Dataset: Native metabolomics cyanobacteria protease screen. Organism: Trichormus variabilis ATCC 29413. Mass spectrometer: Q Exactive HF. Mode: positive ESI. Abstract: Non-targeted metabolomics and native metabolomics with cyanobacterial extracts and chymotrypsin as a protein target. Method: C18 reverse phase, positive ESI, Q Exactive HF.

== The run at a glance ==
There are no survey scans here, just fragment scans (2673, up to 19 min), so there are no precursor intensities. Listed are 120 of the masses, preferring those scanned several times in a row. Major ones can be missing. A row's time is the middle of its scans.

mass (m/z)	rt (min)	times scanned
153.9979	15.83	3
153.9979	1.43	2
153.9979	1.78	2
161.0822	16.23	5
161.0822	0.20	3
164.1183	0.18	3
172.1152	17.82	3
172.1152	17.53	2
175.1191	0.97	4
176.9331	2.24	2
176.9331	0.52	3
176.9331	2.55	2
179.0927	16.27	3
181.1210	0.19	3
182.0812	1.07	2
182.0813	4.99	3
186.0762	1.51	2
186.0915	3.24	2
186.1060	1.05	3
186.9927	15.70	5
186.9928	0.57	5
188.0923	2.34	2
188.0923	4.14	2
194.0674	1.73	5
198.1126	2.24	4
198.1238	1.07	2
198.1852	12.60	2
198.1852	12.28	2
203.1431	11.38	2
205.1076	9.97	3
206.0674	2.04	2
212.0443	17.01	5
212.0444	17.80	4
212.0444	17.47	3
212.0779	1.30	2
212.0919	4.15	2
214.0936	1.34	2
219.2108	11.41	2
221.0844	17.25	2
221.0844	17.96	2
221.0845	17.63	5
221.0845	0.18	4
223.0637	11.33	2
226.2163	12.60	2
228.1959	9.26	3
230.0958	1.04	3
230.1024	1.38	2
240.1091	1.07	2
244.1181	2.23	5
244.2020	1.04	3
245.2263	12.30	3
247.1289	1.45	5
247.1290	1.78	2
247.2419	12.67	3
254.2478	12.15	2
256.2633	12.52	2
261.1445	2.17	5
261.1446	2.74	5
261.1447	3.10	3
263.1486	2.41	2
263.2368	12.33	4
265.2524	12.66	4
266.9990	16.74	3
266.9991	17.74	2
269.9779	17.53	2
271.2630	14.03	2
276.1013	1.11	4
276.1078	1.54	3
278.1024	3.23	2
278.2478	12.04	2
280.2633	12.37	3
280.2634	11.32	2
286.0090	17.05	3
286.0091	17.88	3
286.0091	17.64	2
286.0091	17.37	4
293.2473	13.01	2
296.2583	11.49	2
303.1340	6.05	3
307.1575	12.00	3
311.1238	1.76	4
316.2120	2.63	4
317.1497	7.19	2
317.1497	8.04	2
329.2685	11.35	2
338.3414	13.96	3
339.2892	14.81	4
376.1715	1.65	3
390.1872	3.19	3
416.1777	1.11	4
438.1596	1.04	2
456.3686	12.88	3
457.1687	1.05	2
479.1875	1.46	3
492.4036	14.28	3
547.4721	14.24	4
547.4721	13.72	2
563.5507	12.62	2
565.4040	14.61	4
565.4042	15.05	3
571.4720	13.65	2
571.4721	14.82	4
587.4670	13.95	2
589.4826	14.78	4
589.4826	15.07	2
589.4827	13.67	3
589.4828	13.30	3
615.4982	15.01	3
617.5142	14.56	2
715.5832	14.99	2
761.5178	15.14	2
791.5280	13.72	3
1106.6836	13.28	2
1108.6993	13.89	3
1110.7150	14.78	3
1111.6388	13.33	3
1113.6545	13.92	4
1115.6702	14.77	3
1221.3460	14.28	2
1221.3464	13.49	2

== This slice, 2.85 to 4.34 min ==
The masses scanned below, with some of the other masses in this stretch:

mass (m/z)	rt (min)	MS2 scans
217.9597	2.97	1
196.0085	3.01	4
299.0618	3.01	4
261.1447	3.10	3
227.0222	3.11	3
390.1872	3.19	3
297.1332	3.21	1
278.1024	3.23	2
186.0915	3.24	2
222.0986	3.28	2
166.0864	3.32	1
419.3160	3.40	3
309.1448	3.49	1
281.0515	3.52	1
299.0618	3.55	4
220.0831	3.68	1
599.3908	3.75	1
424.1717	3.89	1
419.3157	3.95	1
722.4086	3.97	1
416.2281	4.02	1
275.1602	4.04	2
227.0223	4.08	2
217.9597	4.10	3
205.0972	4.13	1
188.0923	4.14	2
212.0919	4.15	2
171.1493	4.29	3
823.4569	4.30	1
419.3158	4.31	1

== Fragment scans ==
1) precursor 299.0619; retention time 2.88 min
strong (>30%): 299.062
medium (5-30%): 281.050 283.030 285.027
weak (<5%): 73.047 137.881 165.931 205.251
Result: Likely metal adduct ion. Confidence 0.52.

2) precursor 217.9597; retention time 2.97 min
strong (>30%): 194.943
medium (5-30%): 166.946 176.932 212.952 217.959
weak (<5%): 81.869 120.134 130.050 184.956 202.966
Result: Likely inorganic or metal-containing ion. Confidence 0.80.

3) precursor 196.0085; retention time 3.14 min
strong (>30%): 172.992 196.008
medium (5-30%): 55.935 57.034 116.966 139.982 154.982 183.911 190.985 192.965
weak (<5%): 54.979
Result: Likely inorganic or metal-containing ion. Confidence 0.80.

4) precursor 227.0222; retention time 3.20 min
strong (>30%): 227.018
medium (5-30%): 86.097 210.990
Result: Likely inorganic or metal-containing ion. This scan alone may not settle the call. Confidence 0.78.

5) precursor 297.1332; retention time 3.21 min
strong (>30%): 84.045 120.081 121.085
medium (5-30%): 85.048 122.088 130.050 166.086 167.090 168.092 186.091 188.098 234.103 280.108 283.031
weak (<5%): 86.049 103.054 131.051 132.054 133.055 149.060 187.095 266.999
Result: Precursor loses C5H7NO3 to 168.092. By mass alone: 130.050 C5H8NO3+, 120.081 C8H10N+, 84.045 C4H6NO+. Often a marker: 120.081 (phenylalanine immonium), 84.045 (glutamate or glutamine fragment); isomers are possible. No confident formula. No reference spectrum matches.

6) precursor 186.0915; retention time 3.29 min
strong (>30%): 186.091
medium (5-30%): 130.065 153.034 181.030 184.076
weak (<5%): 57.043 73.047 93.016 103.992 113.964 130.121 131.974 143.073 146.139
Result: By mass alone: 130.065 C9H8N+. Often a marker: 130.065 (indole methylene); isomers are possible. Formula candidates: C12H12NO+, score 0.76. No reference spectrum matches.

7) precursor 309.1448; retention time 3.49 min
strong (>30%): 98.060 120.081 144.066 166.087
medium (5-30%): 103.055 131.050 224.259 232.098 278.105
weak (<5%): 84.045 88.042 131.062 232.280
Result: Likely formula C15H20N2O5 ([M+H]+, ion C15H21N2O5+). Confidence 1.00.
Fragment ions: 232.098: C13H14NO3+ | 166.087: C9H12NO2+ | 144.066: C6H10NO3+ | 131.050: C9H7O+ | 120.081: C8H10N+ | 103.055: C8H7+ | 98.060: C5H8NO+ | 84.045: C4H6NO+
Ranked candidates for C15H20N2O5 [M+H]+: 0.20 CNC(CCC(=O)NC(Cc1ccccc1)C(=O)O)C(=O)O (in silico) | 0.80 other

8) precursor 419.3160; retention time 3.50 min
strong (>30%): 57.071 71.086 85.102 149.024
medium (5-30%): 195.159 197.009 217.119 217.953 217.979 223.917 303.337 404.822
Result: Formula candidates: C26H43O4+, score 0.86. The first would be C26H42O4 as [M+H]+. Assuming C26H43O4+: fragments: 149.024 C8H5O3+, 85.102 C6H13+, 71.086 C5H11+, 57.071 C4H9+. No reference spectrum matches.

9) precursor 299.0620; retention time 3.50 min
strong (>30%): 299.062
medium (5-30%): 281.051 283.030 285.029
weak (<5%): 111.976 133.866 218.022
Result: Likely metal adduct ion. Confidence 0.52.

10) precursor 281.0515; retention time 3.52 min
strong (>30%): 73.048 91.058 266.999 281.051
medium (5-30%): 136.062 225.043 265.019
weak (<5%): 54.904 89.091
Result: Likely siloxane background ion. Confidence 0.95.

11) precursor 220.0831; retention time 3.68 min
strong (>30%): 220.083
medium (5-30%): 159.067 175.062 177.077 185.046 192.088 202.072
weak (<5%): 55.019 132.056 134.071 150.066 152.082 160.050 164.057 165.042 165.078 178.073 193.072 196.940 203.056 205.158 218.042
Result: Level 2: C9H9N5O2 | [M+H]+ | CCC(=O)c1cnc2[nH]c(N)nc(=O)c2n1.
Fragment ions: 220.083: C9H10N5O2+ precursor | 203.056: C9H7N4O2+ | 202.072: C9H8N5O+ | 193.072: C8H9N4O2+ | 192.088: C8H10N5O+ | 185.046: C9H5N4O+ | 178.073: C7H8N5O+ | 177.077: C8H9N4O+ | 175.062: C8H7N4O+ | 165.078: C7H9N4O+ | 165.042: C6H5N4O2+ | 164.057: C6H6N5O+ from *c1cnc2[nH]c(N)nc(=O)c2n1 | 160.050: C8H6N3O+ | 159.067: C8H7N4+ | 152.082: C7H10N3O+ | 150.066: C7H8N3O+ | 134.071: C7H8N3+ | 132.056: C7H6N3+

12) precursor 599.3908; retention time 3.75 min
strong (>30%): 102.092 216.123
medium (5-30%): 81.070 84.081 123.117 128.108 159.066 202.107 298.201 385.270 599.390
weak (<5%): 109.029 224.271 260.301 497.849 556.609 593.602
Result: By mass alone: 159.066 C7H11O4+, 128.108 C7H14NO+, 123.117 C9H15+, 102.092 C5H12NO+, 84.081 C5H10N+, 81.070 C6H9+. Often a marker: 84.081 (lysine or pipecolate immonium); isomers are possible. No confident formula. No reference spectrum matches.

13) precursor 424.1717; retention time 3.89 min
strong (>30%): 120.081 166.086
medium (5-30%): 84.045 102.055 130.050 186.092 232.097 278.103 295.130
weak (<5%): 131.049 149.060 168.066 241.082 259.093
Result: Likely formula C19H25N3O8 ([M+H]+, ion C19H26N3O8+). Confidence 1.00. Likely class: Carboxylic acids and derivatives.
Fragment ions: 295.130: C14H19N2O5+ | 278.103: C14H16NO5+ | 232.097: C13H14NO3+ | 186.092: C12H12NO+ | 168.066: C8H10NO3+ | 166.086: C9H12NO2+ | 131.049: C9H7O+ | 130.050: C5H8NO3+ | 120.081: C8H10N+ | 102.055: C4H8NO2+ | 84.045: C4H6NO+
Ranked candidates for C19H25N3O8 [M+H]+: 0.17 NC(CCC(=O)NC(CCC(=O)NC(Cc1ccccc1)C(=O)O)C(=O)O)C(=O)O (in silico) | 0.03 NC(CCC(=O)NC(CCC(=O)O)C(=O)NC(Cc1ccccc1)C(=O)O)C(=O)O (in silico) | 0.80 other

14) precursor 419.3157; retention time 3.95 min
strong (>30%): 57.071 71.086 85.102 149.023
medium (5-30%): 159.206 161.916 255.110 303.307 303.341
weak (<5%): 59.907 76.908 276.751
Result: Best formula C26H42O4 as [M+H]+; not identified further.
Fragment ions: 149.023: C8H5O3+ | 85.102: C6H13+ | 71.086: C5H11+ | 57.071: C4H9+

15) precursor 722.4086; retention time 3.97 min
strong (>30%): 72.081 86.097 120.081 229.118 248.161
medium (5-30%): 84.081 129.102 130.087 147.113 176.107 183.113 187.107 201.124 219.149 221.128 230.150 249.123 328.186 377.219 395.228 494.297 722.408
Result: [M+H]+ of C34H55N7O10; a weak lead is CC(C)CC(NC(=O)C(CC(=O)O)NC(=O)C(NC(=O)C(N)C(C)C)C(C)O)C(=O)NC(Cc1ccccc1)C(=O)NC(CCCCN)C(=O)O or something close to it. Confidence 0.52.
Fragment ions: 722.408: C34H56N7O10+ precursor | 248.161: C10H22N3O4+ | 230.150: C10H20N3O3+ | 229.118: C10H17N2O4+ | 219.149: C13H19N2O+ | 201.124: C9H17N2O3+ | 183.113: C9H15N2O2+ | 176.107: C11H14NO+ | 147.113: C6H15N2O2+ | 130.087: C6H12NO2+ | 129.102: C6H13N2O+ | 120.081: C8H10N+ | 86.097: C5H12N+ | 84.081: C5H10N+ | 72.081: C4H10N+

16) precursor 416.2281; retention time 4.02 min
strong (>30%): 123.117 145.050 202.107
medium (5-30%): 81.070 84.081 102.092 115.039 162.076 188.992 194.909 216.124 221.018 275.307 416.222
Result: Likely formula C20H33NO8 ([M+H]+, ion C20H34NO8+). Confidence 0.93.
Fragment ions: 221.018: C6H7NO8+• | 216.124: C10H18NO4+ | 202.107: C9H16NO4+ | 162.076: C6H12NO4+ | 145.050: C6H9O4+ | 123.117: C9H15+ | 115.039: C5H7O3+ | 102.092: C5H12NO+ | 84.081: C5H10N+ | 81.070: C6H9+
Ranked candidates for C20H33NO8 [M+H]+: 0.21 COC(=O)CCC(=O)OC1CC(C)(C)N(CCOC(=O)CCC(=O)O)C(C)(C)C1 (in silico) | 0.79 other

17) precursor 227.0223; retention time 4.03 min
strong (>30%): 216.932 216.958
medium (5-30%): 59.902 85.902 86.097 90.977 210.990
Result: Likely inorganic or metal-containing ion. Confidence 0.65.

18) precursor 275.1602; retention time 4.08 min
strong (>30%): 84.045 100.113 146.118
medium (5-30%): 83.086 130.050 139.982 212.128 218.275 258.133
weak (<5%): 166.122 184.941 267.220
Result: Likely formula C12H22N2O5 ([M+H]+, ion C12H23N2O5+). Confidence 0.97.
Fragment ions: 146.118: C7H16NO2+ | 130.050: C5H8NO3+ | 100.113: C6H14N+ | 84.045: C4H6NO+ | 83.086: C6H11+
Ranked candidates for C12H22N2O5 [M+H]+: 0.11 CCCCCC(NC(=O)CCC(N)C(=O)O)C(=O)O (in silico) | 0.89 other

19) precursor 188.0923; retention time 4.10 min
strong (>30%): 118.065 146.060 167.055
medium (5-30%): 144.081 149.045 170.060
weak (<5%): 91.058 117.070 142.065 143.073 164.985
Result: Likely siloxane background ion. Confidence 0.95.

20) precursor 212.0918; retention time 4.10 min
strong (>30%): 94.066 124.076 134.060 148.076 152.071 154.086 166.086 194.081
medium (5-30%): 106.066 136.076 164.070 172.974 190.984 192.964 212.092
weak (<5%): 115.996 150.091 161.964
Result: Likely formula C10H13NO4 ([M+H]+, ion C10H14NO4+). Confidence 0.96.
Fragment ions: 212.092: C10H14NO4+ precursor | 194.081: C10H12NO3+ | 166.086: C9H12NO2+ | 164.070: C9H10NO2+ | 154.086: C8H12NO2+ | 152.071: C8H10NO2+ | 150.091: C9H12NO+ | 148.076: C9H10NO+ | 136.076: C8H10NO+ | 134.060: C8H8NO+ | 124.076: C7H10NO+ | 106.066: C7H8N+ | 94.066: C6H8N+
Ranked candidates for C10H13NO4 [M+H]+: 0.08 Cc1c(CCC(=O)O)c[nH]c1C(=O)CO (in silico) | 0.08 3-[4-(carboxymethyl)-5-methyl-1H-pyrrol-3-yl]propanoic acid, Cc1[nH]cc(CCC(=O)O)c1CC(=O)O | 0.07 3-[4-(2-carboxyethyl)-1H-pyrrol-3-yl]propanoic acid, O=C(O)CCc1c[nH]cc1CCC(=O)O | 0.05 3-[5-(2-carboxyethyl)-1H-pyrrol-2-yl]propanoic acid, O=C(O)CCc1ccc(CCC(=O)O)[nH]1 | 0.72 other

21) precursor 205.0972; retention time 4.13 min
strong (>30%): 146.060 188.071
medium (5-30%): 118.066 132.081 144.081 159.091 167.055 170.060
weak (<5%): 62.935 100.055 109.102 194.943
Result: [M+H]+ of Tryptophan (C11H12N2O2); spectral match. NC(Cc1c[nH]c2ccccc12)C(=O)O Ambiguous: O=C(O)CNCc1c[nH]c2ccccc12 fits too.
Fragment ions: 188.071: C11H10NO2+ | 170.060: C11H8NO+ | 159.091: C10H11N2+ | 146.060: C9H8NO+ | 144.081: C10H10N+ | 132.081: C9H10N+ | 118.066: C8H8N+

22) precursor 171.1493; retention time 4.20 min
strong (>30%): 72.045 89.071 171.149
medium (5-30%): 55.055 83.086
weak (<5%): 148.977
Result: Likely formula C9H18N2O ([M+H]+, ion C9H19N2O+). Confidence 0.91.
Fragment ions: 171.149: C9H19N2O+ precursor | 89.071: C3H9N2O+ | 83.086: C6H11+ | 72.045: C3H6NO+ | 55.055: C4H7+
Ranked candidates for C9H18N2O [M+H]+: 0.28 3-Cyclohexyl-1,1-dimethylurea, CN(C)C(=O)NC1CCCCC1 | 0.72 other

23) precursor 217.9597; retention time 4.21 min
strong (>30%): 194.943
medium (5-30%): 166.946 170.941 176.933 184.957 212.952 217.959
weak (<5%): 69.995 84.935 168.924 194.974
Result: Likely inorganic or metal-containing ion. Confidence 0.80.

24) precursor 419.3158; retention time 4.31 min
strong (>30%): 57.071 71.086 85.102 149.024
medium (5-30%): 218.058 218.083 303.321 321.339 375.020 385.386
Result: Formula candidates: C26H43O4+, score 0.87. The first would be C26H42O4 as [M+H]+. Assuming C26H43O4+: fragment formulas: 149.024 C8H5O3+, 85.102 C6H13+, 71.086 C5H11+, 57.071 C4H9+. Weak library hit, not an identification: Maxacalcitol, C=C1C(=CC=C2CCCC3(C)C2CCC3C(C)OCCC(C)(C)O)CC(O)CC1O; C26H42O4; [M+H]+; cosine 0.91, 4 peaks.

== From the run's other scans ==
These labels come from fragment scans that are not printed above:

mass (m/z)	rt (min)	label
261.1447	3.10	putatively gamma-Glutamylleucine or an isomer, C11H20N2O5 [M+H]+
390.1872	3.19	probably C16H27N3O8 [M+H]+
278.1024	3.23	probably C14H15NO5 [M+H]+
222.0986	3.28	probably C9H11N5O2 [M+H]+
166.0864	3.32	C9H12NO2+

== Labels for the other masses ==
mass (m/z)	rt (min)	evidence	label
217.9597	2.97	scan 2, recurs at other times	probably an inorganic or metal-containing ion (perhaps background, or a peak's tail)
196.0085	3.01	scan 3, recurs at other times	probably an inorganic or metal-containing ion (perhaps background, or a peak's tail)
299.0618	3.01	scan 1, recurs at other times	probably a metal adduct ion (perhaps background, or a peak's tail)
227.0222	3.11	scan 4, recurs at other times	probably an inorganic or metal-containing ion (perhaps background, or a peak's tail)
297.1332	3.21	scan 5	unlabelled
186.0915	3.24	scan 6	unlabelled
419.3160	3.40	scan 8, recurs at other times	unlabelled (perhaps background, or a peak's tail)
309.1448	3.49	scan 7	probably C15H20N2O5 [M+H]+
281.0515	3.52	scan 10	probably a siloxane background ion
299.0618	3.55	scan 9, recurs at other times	probably a metal adduct ion (perhaps background, or a peak's tail)
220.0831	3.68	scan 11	putatively CCC(=O)c1cnc2[nH]c(N)nc(=O)c2n1, C9H9N5O2 [M+H]+
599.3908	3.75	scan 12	unlabelled
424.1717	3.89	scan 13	probably C19H25N3O8 [M+H]+
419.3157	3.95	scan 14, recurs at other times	probably C26H42O4 [M+H]+ (perhaps background, or a peak's tail)
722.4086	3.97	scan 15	tentatively CC(C)CC(NC(=O)C(CC(=O)O)NC(=O)C(NC(=O)C(N)C(C)C)C(C)O)C(=O)NC(Cc1ccccc1)C(=O)NC(CCCCN)C(=O)O or an isomer, C34H55N7O10 [M+H]+
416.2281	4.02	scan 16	probably C20H33NO8 [M+H]+
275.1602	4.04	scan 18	probably C12H22N2O5 [M+H]+
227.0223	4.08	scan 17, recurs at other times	probably an inorganic or metal-containing ion (perhaps background, or a peak's tail)
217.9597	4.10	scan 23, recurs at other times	probably an inorganic or metal-containing ion (perhaps background, or a peak's tail)
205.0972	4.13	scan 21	putatively Tryptophan or an isomer, C11H12N2O2 [M+H]+
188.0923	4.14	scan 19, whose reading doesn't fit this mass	unlabelled
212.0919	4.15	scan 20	probably C10H13NO4 [M+H]+
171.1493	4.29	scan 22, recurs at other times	probably C9H18N2O [M+H]+ (perhaps background, or a peak's tail)
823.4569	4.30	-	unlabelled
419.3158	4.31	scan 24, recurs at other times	unlabelled (perhaps background, or a peak's tail)